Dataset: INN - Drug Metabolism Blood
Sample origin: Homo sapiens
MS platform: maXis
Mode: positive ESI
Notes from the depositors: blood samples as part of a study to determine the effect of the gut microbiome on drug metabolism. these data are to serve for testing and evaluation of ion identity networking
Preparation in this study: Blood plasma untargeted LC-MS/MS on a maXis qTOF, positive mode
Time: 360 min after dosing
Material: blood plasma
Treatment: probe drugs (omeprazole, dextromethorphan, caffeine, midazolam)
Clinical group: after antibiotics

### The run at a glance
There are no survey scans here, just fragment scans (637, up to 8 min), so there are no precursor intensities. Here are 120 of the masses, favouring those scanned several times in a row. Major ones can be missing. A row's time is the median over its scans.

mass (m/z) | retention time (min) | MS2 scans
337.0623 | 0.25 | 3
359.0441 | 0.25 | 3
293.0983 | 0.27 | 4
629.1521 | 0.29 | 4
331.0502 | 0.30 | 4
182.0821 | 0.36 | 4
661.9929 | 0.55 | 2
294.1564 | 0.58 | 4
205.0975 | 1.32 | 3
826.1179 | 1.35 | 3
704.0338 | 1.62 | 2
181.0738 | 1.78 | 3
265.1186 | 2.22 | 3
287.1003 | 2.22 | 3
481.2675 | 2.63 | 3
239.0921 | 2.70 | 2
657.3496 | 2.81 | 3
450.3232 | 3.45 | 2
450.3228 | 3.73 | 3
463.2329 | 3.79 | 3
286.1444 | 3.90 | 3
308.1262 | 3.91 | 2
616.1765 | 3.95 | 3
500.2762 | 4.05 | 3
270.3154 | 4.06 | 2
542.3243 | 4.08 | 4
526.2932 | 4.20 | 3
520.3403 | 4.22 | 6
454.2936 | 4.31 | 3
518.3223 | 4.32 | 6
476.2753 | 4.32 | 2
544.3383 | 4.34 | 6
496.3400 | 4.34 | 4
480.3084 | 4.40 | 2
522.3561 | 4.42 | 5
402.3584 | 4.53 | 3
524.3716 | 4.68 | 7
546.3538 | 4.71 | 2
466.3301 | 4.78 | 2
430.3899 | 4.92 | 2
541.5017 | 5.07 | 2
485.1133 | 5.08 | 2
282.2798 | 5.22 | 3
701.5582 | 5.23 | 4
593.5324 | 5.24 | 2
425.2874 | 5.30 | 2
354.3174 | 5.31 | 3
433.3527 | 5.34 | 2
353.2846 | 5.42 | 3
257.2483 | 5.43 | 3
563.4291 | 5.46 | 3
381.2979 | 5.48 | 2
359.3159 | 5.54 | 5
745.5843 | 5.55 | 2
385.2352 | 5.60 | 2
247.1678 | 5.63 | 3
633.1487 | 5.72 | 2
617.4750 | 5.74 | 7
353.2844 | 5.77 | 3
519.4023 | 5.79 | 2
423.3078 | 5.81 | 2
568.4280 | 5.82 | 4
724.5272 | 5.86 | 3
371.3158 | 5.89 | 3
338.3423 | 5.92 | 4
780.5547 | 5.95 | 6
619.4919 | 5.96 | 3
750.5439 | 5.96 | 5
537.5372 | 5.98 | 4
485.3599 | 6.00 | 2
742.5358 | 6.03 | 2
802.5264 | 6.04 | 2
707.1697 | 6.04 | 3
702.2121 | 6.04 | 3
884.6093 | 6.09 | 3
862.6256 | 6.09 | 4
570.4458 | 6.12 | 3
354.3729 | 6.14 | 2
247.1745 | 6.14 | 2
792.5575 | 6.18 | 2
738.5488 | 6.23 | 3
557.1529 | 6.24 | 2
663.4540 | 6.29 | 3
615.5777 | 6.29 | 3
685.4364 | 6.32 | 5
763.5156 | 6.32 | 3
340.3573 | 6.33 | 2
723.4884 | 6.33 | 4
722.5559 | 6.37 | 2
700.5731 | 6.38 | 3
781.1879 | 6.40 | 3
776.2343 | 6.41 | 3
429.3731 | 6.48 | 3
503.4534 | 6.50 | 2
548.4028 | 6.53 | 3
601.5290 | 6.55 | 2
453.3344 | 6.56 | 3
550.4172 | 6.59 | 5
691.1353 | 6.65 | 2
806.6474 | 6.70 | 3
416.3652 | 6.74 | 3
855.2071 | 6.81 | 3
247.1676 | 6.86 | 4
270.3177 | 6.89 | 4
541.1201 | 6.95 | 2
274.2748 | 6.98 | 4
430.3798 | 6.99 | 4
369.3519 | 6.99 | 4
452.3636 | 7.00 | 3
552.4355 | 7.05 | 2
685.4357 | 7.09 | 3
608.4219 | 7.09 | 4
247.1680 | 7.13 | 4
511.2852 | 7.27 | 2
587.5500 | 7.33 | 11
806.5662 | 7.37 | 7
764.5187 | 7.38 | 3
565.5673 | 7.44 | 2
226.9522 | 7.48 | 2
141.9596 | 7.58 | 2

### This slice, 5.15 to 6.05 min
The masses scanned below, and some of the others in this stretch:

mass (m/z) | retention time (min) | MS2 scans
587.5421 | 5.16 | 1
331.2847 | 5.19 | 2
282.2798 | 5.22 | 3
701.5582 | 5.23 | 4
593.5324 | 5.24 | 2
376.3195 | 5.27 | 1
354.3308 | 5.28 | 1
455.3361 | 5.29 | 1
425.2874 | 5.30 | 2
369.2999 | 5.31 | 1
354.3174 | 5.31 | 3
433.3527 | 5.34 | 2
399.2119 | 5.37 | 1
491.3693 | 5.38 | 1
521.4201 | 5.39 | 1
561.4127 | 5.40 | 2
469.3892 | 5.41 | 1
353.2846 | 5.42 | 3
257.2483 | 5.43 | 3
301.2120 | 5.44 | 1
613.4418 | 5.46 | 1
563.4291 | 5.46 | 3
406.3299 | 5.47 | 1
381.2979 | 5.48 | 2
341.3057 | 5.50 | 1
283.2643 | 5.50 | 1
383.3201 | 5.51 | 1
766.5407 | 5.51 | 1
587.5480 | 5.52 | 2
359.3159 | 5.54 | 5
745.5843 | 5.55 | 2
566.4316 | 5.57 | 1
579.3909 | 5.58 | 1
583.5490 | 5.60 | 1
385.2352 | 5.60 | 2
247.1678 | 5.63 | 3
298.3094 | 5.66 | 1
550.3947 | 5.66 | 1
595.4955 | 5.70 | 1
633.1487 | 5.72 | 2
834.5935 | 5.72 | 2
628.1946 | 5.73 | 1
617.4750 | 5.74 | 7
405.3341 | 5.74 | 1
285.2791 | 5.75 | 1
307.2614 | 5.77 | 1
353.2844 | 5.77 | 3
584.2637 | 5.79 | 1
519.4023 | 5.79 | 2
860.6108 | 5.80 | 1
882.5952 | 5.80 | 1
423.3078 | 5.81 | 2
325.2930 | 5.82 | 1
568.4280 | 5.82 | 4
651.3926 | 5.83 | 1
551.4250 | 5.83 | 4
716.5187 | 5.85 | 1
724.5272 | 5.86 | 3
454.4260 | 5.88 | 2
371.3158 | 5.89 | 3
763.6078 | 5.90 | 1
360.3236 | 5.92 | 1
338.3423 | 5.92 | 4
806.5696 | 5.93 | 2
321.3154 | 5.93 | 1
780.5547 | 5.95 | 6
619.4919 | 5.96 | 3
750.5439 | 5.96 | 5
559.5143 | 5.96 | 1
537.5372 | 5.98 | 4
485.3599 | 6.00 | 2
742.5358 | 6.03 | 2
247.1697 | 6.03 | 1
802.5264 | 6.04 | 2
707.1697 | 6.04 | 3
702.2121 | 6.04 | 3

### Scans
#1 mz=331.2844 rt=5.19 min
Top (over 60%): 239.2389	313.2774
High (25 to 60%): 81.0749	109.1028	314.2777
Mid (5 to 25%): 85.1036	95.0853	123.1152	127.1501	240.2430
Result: Ion formula C19H39O4+; adduct and structure open.

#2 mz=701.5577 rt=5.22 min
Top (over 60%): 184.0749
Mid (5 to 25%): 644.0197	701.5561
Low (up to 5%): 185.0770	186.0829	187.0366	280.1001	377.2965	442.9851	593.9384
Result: sphingomyelin; SM 34:2;O2; C39H77N2O6P; [M+H]+.
Peak assignments: 184.0749 = C5H15NO4P+ | 701.5561 = precursor

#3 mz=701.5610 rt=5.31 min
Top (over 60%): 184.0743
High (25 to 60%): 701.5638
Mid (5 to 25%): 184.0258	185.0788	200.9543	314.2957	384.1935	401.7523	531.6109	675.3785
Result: Lipid: SM 34:2;O2 (C39H77N2O6P, [M+H]+).
Peak assignments: 184.0743 = C5H15NO4P+ | 701.5638 = precursor

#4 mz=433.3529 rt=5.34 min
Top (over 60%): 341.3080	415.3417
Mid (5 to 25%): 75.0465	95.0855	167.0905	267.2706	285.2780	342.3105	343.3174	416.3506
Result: Likely formula C24H48O6 ([M+H]+, ion C24H49O6+).

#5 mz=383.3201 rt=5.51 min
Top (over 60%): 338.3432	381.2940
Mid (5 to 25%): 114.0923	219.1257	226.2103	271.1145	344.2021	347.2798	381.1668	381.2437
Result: Low-mass fragments fit 114.0923 C6H12NO+.

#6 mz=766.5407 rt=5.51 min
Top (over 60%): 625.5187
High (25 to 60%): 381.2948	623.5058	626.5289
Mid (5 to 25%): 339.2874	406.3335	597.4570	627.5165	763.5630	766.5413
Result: Lipid: PE 38:5 (C43H76NO8P, [M+H]+).
Peak assignments: 406.3335 = C25H44NO3+ | 626.5289 = C37H73NO4P+ loss of C6H4O4 | 627.5165 = C37H72O5P+ loss of C6H5NO3 | 766.5413 = precursor

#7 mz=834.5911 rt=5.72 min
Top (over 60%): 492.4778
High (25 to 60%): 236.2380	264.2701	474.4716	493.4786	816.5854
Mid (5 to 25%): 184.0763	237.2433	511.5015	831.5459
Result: Likely formula C44H83NO13 ([M+H]+, ion C44H84NO13+).
Peak assignments: 184.0763 = C12H10NO+ | 236.2380 = C16H30N+ | 264.2701 = C18H34N+ | 474.4716 = C32H60NO+ | 492.4778 = C32H62NO2+ | 816.5854 = C44H82NO12+ loss of H2O

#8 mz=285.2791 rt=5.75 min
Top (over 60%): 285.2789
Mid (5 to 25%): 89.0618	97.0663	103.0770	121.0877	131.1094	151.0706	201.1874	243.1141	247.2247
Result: Tentative composition C18H37O2+.

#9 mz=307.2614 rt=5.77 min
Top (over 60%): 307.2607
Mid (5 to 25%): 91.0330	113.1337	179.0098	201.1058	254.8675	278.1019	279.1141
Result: Tentative composition C18H36NaO2+. Another ion of the same compound would help confirm this.

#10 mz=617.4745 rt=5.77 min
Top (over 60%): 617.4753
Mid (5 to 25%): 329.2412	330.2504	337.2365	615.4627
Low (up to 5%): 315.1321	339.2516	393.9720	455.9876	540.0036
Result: Tentative composition C36H66NaO6+. This scan alone may not settle the call.

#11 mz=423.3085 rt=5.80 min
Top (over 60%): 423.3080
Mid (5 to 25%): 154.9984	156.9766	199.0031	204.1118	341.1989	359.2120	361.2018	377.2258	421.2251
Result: No annotation.

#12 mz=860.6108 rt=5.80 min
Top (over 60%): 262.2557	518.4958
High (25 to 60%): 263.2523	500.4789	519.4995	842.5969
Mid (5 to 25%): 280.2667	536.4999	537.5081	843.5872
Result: [M+H]+ of Hex2Cer 34:2;O2, C46H85NO13.

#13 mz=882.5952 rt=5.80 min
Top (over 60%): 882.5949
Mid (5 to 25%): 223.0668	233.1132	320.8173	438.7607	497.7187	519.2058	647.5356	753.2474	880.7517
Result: Comes out with scan 12, and together they fit one molecule, C46H85NO13, as [M+H]+ there and [M+Na]+ here. That would make the ion C46H85NNaO13+.

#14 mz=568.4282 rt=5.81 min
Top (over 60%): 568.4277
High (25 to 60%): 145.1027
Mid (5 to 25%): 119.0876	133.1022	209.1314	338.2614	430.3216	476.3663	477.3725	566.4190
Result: Low-mass fragments fit 145.1027 C11H13+, 133.1022 C10H13+.

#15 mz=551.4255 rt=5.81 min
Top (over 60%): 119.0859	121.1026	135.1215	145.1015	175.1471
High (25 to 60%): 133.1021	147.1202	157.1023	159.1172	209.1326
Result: Low-mass fragments fit 159.1172 C12H15+, 157.1023 C12H13+, 145.1015 C11H13+, 133.1021 C10H13+, 121.1026 C9H13+, 119.0859 C9H11+.

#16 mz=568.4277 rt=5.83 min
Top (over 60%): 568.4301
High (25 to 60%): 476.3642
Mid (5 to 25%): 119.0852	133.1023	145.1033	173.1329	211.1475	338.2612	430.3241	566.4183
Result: Low-mass fragments fit 173.1329 C13H17+, 133.1023 C10H13+.

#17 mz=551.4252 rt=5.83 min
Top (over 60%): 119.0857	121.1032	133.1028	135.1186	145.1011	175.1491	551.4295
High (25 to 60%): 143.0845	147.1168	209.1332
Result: Ion formula C40H55O+; adduct and structure open. Class: Prenol lipids.
Peak assignments: 119.0857 = C9H11+ | 133.1028 = C10H13+ | 145.1011 = C11H13+ | 147.1168 = C11H15+ | 175.1491 = C13H19+ | 209.1332 = C16H17+ | 551.4295 = precursor

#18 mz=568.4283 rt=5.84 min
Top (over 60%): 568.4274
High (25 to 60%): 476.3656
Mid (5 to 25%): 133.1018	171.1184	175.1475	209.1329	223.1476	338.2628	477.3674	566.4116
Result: Low-mass fragments fit 171.1184 C13H15+, 133.1018 C10H13+.

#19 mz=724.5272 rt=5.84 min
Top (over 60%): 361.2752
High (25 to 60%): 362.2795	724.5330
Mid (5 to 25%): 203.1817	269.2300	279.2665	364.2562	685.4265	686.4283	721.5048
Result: Likely formula C41H74NO7P ([M+H]+, ion C41H75NO7P+). Class: Glycerophospholipids.
Peak assignments: 361.2752 = C23H37O3+ | 724.5330 = precursor

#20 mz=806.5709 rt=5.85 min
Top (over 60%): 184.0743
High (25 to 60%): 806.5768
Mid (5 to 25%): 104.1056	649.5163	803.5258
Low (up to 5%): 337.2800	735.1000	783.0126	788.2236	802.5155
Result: PC 38:6, C46H80NO8P, [M+H]+; phosphatidylcholine by its class-specific fragments.
Peak assignments: 184.0743 = C5H15NO4P+ | 806.5768 = precursor

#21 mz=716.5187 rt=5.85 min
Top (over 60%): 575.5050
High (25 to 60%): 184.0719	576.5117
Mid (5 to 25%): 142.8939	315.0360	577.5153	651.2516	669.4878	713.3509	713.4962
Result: Ion formula C39H75NO8P+; adduct and structure open. Class: Glycerophospholipids. This scan alone may not settle the call.
Peak assignments: 575.5050 = C37H67O4+ loss of C2H8NO4P | 576.5117 = C37H68O4+• | 669.4878 = C38H70O7P+ loss of CH5NO

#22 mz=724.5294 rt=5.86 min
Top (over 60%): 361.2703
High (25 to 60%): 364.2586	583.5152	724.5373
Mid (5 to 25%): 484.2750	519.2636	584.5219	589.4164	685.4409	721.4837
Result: Ion formula C41H75NO7P+; adduct and structure open.

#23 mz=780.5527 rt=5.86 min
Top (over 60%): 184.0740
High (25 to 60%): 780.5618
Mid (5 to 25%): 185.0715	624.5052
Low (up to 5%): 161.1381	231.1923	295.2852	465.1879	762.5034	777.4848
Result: Fragments are those of a phosphatidylcholine. Mass fits PC 36:5, C44H78NO8P, as [M+H]+.
Peak assignments: 184.0740 = C5H15NO4P+ | 780.5618 = precursor

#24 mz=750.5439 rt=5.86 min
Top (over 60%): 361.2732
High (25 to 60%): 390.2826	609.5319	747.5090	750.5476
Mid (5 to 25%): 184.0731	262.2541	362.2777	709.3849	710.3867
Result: Ion formula C43H77NO7P+; adduct and structure open.

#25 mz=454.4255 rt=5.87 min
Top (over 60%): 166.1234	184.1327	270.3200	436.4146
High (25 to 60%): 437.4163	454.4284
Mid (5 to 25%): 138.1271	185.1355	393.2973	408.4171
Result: Ion formula C28H56NO3+; adduct and structure open. This scan alone may not settle the call.

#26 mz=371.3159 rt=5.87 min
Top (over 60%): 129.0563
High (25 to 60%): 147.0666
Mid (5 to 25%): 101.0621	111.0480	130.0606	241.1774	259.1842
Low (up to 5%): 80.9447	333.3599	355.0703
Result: Tentative composition C22H43O4+. Another ion of the same compound would help confirm this. Some main peaks are unassigned, so the spectrum may be mixed.

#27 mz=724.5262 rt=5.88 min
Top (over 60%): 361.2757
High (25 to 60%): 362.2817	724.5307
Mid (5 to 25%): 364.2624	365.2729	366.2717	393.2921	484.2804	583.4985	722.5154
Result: Tentative composition C41H75NO7P+. Class: Glycerophospholipids.
Peak assignments: 361.2757 = C23H37O3+ | 362.2817 = C23H38O3+• | 364.2624 = C18H39NO4P+ | 365.2729 = C25H35NO+• | 724.5307 = precursor

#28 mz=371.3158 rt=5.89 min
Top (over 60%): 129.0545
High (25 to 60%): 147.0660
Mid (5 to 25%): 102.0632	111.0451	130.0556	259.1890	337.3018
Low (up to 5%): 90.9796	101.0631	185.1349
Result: Likely formula C22H42O4 ([M+H]+, ion C22H43O4+). Another ion of the same compound would help confirm this.
Peak assignments: 111.0451 = C6H7O2+ | 129.0545 = C6H9O3+ | 147.0660 = C6H11O4+

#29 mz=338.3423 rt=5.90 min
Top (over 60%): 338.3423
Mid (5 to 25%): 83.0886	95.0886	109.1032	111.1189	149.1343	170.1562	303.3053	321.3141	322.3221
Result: Ion formula C22H44NO+; adduct and structure open. This scan alone may not settle the call.

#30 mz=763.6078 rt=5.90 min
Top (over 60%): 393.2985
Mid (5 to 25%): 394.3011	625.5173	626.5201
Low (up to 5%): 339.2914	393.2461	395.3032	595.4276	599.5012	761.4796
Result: Comes out with scan 28, and together they fit one molecule, C22H42O4, as [M+H]+ there and [2M+Na]+ here. The ion is then C44H84NaO8+.
Peak assignments: 393.2985 = C22H42NaO4+

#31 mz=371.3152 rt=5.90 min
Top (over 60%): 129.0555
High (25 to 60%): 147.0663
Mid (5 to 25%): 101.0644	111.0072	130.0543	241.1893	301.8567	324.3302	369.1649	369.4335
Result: Likely formula C22H42O4 ([M+H]+, ion C22H43O4+). Another ion of the same compound would help confirm this.
Peak assignments: 129.0555 = C6H9O3+ | 147.0663 = C6H11O4+

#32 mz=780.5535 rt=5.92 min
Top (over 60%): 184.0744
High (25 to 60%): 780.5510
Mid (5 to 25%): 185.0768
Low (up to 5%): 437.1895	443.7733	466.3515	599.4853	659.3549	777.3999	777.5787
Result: PC 36:5, C44H78NO8P, [M+H]+; phosphatidylcholine by its class-specific fragments.
Peak assignments: 184.0744 = C5H15NO4P+ | 780.5510 = precursor

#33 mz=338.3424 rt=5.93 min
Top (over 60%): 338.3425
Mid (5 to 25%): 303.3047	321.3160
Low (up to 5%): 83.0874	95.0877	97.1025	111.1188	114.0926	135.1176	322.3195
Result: Tentatively the lipid FA 22:1 amide (C22H43NO, [M+H]+).
Peak assignments: 97.1025 = C7H13+ | 114.0926 = C6H12NO+ | 135.1176 = C10H15+ | 321.3160 = C22H41O+ loss of NH3 | 338.3425 = precursor

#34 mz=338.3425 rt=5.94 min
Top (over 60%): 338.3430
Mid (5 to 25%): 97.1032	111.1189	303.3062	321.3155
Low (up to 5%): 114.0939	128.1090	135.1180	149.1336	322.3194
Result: Likely the lipid FA 22:1 amide (C22H43NO, [M+H]+). This scan alone may not settle the call.
Peak assignments: 135.1180 = C10H15+ | 149.1336 = C11H17+ | 303.3062 = C22H39+ loss of H2O + NH3 | 321.3155 = C22H41O+ loss of NH3 | 338.3430 = precursor

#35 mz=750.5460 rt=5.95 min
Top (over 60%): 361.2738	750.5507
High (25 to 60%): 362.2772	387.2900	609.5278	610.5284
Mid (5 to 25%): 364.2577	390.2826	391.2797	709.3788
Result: Ion formula C43H77NO7P+; adduct and structure open.

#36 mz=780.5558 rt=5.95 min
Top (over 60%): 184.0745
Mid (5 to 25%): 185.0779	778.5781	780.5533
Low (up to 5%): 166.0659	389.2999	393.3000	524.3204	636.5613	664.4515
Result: Level 3: PC 36:5 | C44H78NO8P | [M+H]+. Sum composition; the individual chains are not resolved.
Peak assignments: 166.0659 = C12H8N+ | 184.0745 = C5H15NO4P+ | 780.5533 = precursor

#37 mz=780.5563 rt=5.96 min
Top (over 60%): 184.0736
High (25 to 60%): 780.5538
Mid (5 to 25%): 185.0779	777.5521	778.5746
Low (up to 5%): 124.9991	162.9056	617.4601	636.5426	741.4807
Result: Level 3: PC 36:5 | C44H78NO8P | [M+H]+. Sum composition; the individual chains are not resolved.
Peak assignments: 184.0736 = C5H15NO4P+ | 780.5538 = precursor

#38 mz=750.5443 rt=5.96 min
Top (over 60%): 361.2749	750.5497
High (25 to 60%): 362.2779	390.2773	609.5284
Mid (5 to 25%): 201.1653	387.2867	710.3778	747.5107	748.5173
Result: Likely formula C43H76NO7P ([M+H]+, ion C43H77NO7P+). Class: Glycerophospholipids.
Peak assignments: 201.1653 = C15H21+ | 361.2749 = C23H37O3+ | 390.2773 = C20H41NO4P+ | 609.5284 = C41H69O3+ loss of C2H8NO4P | 750.5497 = precursor

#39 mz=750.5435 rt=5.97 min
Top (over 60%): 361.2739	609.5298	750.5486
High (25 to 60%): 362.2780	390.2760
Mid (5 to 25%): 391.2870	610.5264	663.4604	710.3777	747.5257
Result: Likely formula C43H76NO7P ([M+H]+, ion C43H77NO7P+).
Peak assignments: 361.2739 = C23H37O3+ | 391.2870 = C24H39O4+ | 609.5298 = C41H69O3+ loss of C2H8NO4P | 750.5486 = precursor

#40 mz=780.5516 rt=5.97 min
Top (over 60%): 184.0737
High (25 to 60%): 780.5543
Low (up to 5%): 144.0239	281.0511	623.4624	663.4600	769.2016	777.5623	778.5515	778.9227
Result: PC 36:5, C44H78NO8P, [M+H]+; phosphatidylcholine by its class-specific fragments.
Peak assignments: 184.0737 = C5H15NO4P+ | 780.5543 = precursor

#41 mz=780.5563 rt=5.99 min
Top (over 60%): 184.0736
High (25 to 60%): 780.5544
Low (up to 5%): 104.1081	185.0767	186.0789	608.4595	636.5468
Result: Lipid: PC 36:5 (C44H78NO8P, [M+H]+).
Peak assignments: 184.0736 = C5H15NO4P+ | 780.5544 = precursor

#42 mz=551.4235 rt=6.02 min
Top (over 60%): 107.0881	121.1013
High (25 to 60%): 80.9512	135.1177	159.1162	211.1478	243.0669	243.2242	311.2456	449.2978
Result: Tentative composition C40H55O+. This scan alone may not settle the call.

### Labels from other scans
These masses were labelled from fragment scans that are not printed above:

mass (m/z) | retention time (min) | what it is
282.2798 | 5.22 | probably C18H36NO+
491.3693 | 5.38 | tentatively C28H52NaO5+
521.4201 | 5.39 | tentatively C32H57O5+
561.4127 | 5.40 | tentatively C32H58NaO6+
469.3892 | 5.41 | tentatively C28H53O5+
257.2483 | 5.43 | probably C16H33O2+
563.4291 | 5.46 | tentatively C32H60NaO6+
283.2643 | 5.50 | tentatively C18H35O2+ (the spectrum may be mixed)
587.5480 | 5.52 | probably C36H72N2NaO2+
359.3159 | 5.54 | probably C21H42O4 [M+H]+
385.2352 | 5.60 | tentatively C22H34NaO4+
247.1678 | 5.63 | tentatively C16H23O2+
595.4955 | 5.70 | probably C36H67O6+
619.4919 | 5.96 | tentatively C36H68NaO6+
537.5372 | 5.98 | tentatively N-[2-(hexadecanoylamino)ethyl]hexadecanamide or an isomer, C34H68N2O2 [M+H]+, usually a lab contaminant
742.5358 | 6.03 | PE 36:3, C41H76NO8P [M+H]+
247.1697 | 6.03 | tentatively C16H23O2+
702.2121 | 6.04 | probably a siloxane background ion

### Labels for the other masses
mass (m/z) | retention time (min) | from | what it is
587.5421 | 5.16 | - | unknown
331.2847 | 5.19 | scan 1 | probably C19H39O4+
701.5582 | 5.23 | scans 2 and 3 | SM 34:2;O2, C39H77N2O6P [M+H]+
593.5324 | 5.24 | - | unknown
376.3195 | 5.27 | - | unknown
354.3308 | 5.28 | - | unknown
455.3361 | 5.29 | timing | probably [M+Na]+ of the molecule that gives 433.3527 (C24H48O6)
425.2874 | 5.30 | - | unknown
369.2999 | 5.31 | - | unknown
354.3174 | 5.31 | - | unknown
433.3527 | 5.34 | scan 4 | probably C24H48O6 [M+H]+
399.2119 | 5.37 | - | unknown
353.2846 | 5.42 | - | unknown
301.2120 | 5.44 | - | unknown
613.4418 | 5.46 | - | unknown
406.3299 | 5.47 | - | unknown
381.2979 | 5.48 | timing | probably [M+Na]+ of the molecule that gives 359.3159 (C21H42O4)
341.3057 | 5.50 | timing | probably [M+H-H2O]+ of the molecule that gives 359.3159 (C21H42O4)
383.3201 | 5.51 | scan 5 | unknown
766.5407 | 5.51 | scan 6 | PE 38:5, C43H76NO8P [M+H]+
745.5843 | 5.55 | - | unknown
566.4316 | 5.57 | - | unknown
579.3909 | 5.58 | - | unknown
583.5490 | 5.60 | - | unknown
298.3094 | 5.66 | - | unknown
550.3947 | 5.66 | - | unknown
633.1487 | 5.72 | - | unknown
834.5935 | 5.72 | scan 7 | probably C44H83NO13 [M+H]+
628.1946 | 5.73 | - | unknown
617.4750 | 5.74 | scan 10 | tentatively C36H66NaO6+
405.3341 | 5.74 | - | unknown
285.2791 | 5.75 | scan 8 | tentatively C18H37O2+
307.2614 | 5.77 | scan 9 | tentatively C18H36NaO2+
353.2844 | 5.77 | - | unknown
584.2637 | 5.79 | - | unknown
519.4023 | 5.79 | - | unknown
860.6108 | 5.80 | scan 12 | likely Hex2Cer 34:2;O2, C46H85NO13 [M+H]+
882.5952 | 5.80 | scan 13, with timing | probably [M+Na]+ of the molecule that gives 860.6108 (likely Hex2Cer 34:2;O2)
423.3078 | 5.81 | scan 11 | unknown
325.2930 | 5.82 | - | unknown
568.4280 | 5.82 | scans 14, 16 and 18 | unknown
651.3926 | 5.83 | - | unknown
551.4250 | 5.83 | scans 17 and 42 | C40H55O+
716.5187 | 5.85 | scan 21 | probably C39H75NO8P+
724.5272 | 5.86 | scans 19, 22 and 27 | probably C41H74NO7P [M+H]+
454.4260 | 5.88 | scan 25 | probably C28H56NO3+
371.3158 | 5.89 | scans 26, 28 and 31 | probably C22H42O4 [M+H]+
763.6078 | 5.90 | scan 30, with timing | probably [2M+Na]+ of the molecule that gives 371.3158 (C22H42O4)
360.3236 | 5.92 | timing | probably [M+Na]+ of the molecule that gives 338.3423 (likely FA 22:1 amide), usually a lab contaminant
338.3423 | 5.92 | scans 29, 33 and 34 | likely FA 22:1 amide, C22H43NO [M+H]+, usually a lab contaminant
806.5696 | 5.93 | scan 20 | PC 38:6, C46H80NO8P [M+H]+
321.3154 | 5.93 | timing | probably [M+H-NH3]+ of the molecule that gives 338.3423 (likely FA 22:1 amide), usually a lab contaminant
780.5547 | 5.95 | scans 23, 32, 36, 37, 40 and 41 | PC 36:5, C44H78NO8P [M+H]+
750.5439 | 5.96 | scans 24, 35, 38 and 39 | probably C43H76NO7P [M+H]+
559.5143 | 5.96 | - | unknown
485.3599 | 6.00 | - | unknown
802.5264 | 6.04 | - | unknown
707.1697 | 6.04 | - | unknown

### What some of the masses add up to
- At 5.34 min, 2 masses probably come from one molecule, C24H48O6: 433.3527 [M+H]+ and 455.3361 [M+Na]+.
- At 5.54 min, 3 masses probably come from one molecule, C21H42O4: 359.3159 [M+H]+, 381.2979 [M+Na]+ and 341.3057 [M+H-H2O]+.
- At 5.80 min, 2 masses probably come from one molecule, likely Hex2Cer 34:2;O2 (C46H85NO13): 860.6108 [M+H]+ and 882.5952 [M+Na]+.
- At 5.89 min, 2 masses probably come from one molecule, C22H42O4: 371.3158 [M+H]+ and 763.6078 [2M+Na]+.
- At 5.92 min, 3 masses probably come from one molecule, likely FA 22:1 amide (C22H43NO), usually a lab contaminant: 338.3423 [M+H]+, 360.3236 [M+Na]+ and 321.3154 [M+H-NH3]+.